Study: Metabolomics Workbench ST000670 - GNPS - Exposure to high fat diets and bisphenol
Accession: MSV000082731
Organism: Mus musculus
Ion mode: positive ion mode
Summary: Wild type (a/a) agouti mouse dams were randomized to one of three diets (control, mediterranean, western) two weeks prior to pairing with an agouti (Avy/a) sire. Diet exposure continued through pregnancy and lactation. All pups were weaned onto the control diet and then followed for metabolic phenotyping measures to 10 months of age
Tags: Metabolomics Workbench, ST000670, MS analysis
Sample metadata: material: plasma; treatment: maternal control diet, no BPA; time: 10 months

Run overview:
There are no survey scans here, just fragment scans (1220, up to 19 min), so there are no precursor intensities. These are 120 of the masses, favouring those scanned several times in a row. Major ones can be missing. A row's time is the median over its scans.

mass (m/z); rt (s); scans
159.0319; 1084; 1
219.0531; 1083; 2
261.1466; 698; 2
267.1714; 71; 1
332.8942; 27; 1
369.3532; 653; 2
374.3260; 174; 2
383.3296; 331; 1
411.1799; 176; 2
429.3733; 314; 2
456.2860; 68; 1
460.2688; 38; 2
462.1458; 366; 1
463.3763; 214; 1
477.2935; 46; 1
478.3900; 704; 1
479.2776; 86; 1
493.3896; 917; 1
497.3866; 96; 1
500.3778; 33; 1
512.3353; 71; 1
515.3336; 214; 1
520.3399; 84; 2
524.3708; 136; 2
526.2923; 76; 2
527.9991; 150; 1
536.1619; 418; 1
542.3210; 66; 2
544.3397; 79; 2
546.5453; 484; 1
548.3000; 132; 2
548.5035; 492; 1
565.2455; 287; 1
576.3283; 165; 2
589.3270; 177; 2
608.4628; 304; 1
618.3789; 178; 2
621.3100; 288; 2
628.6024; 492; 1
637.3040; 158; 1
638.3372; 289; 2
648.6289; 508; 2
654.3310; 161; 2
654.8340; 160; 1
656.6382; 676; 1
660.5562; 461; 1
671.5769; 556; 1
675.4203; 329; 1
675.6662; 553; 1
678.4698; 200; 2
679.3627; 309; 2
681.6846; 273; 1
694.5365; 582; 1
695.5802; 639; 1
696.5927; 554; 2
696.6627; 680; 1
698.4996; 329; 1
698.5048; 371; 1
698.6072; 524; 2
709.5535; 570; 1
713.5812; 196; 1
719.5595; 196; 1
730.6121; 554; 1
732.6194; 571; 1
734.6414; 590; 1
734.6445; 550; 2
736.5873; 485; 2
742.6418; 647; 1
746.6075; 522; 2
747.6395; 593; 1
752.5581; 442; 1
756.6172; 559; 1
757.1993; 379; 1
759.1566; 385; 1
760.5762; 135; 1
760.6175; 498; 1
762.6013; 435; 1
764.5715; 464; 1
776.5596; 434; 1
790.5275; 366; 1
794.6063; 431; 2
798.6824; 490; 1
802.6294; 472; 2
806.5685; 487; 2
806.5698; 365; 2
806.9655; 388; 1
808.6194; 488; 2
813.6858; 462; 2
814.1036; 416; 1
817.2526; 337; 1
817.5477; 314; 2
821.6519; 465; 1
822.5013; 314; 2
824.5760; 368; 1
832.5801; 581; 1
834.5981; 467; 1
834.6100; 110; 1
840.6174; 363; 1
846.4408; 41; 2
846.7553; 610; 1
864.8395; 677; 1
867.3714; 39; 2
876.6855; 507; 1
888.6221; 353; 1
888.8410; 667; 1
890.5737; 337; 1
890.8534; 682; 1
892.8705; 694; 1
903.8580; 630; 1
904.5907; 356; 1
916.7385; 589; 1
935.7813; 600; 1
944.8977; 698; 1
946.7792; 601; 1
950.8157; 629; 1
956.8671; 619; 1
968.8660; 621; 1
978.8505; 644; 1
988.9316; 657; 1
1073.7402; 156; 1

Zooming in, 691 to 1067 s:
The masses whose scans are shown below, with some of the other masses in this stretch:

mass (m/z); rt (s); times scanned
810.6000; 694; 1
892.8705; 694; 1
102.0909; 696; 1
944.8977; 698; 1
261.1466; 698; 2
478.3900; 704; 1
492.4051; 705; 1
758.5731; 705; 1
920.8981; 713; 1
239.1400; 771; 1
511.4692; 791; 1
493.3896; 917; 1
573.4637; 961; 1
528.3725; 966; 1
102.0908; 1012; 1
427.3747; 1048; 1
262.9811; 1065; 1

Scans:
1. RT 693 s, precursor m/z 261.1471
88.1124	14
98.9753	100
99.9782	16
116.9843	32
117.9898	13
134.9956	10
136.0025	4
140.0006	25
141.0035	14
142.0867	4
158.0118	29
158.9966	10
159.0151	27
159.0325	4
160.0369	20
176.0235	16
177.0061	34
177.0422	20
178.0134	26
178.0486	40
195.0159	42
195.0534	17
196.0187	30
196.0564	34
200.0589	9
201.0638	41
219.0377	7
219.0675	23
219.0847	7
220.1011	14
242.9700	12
Ion formula probably C16H21O3+. This ion alone may not settle the call.

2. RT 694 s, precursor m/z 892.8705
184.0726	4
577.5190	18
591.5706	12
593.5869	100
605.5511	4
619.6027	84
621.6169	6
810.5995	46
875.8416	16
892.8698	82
Ion formula probably C57H114NO5+.
Peak formulas, by exact mass: 591.5706 C39H75O3+; 593.5869 C39H77O3+; 619.6027 C41H79O3+; 621.6169 C41H81O3+; 875.8416 C57H111O5+ loss of NH3; 892.8698 precursor

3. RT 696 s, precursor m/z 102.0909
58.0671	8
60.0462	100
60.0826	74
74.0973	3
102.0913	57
Ion formula probably C5H12NO+.

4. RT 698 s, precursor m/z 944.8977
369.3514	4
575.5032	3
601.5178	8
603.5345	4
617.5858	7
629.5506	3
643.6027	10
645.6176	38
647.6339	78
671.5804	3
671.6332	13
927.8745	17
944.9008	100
Ion formula probably C61H118NO5+.
Peak formulas, by exact mass: 369.3514 C27H45+; 603.5345 C39H71O4+; 617.5858 C41H77O3+; 643.6027 C43H79O3+; 645.6176 C43H81O3+; 647.6339 C43H83O3+; 671.6332 C45H83O3+; 927.8745 C61H115O5+ loss of NH3; 944.9008 precursor

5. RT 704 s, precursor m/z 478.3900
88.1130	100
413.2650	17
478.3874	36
Ion formula probably C29H52NO4+. Class: Steroids and steroid derivatives.
Peak formulas, by exact mass: 88.1130 C5H14N+; 478.3874 precursor

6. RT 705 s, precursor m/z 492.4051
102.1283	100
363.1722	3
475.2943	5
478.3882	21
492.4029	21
Ion formula probably C30H54NO4+.
Peak formulas, by exact mass: 102.1283 C6H16N+; 478.3882 C29H52NO4+ loss of CH2; 492.4029 precursor

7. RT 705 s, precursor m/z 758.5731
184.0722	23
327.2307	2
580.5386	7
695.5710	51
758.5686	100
Ion formula probably C42H81NO8P+.

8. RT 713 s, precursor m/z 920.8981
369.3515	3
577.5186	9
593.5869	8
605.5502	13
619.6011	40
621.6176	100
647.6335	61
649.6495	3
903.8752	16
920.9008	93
Ion formula probably C59H118NO5+.
Peak formulas, by exact mass: 593.5869 C39H77O3+; 619.6011 C41H79O3+; 621.6176 C41H81O3+; 647.6335 C43H83O3+; 903.8752 C59H115O5+ loss of NH3; 920.9008 precursor

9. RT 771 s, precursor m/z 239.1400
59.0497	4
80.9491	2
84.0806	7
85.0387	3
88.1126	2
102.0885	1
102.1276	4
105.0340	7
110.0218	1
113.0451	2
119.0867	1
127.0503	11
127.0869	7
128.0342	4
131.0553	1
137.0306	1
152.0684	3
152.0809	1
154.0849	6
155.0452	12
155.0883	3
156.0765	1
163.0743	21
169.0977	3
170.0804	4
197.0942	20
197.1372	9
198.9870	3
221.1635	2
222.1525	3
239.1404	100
Mass differences fit C3H6 to 197.0942. By mass alone: 128.0342 C5H6NO3+, 102.1276 C6H16N+, 88.1126 C5H14N+, 85.0387 C3H5N2O+, 84.0806 C5H10N+, 59.0497 C3H7O+.

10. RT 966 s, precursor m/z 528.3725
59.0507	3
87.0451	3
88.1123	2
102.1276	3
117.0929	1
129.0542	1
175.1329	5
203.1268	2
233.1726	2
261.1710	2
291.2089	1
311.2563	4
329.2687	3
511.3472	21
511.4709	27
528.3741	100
Mass differences fit NH3 to 511.3472. By mass alone: 102.1276 C6H16N+, 88.1123 C5H14N+, 87.0451 C4H7O2+.

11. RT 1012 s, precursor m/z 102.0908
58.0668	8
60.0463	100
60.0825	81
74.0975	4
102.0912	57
Ion formula probably C5H12NO+.

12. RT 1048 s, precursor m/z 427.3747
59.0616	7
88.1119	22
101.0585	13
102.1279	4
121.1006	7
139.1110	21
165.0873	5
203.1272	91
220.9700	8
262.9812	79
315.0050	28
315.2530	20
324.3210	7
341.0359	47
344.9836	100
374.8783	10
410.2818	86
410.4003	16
By mass alone: 121.1006 C9H13+, 88.1119 C5H14N+.

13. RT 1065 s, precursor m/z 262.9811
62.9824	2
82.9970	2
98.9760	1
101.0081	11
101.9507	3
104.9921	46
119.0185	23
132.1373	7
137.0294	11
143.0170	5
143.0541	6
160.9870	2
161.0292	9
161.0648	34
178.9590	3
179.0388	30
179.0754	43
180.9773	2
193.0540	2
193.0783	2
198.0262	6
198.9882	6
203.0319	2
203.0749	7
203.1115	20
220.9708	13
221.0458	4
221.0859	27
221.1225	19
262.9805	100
Mass differences fit C2H2O to 220.9708.

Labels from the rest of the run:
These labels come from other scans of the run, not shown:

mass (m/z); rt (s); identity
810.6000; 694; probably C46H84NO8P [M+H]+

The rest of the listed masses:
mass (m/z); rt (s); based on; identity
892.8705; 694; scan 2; tentatively C57H114NO5+
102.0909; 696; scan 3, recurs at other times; tentatively C5H12NO+ (perhaps background, or a peak's tail)
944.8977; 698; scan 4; tentatively C61H118NO5+
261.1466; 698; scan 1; tentatively C16H21O3+
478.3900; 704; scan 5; tentatively C29H52NO4+
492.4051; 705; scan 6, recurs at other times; tentatively C30H54NO4+ (perhaps background, or a peak's tail)
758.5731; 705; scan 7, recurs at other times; tentatively C42H81NO8P+ (perhaps background, or a peak's tail)
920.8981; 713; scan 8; tentatively C59H118NO5+
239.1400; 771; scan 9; unknown
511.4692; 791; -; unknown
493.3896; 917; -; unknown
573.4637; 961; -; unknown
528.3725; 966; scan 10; unknown
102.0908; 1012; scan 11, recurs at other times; tentatively C5H12NO+ (perhaps background, or a peak's tail)
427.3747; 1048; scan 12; unknown
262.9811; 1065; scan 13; unknown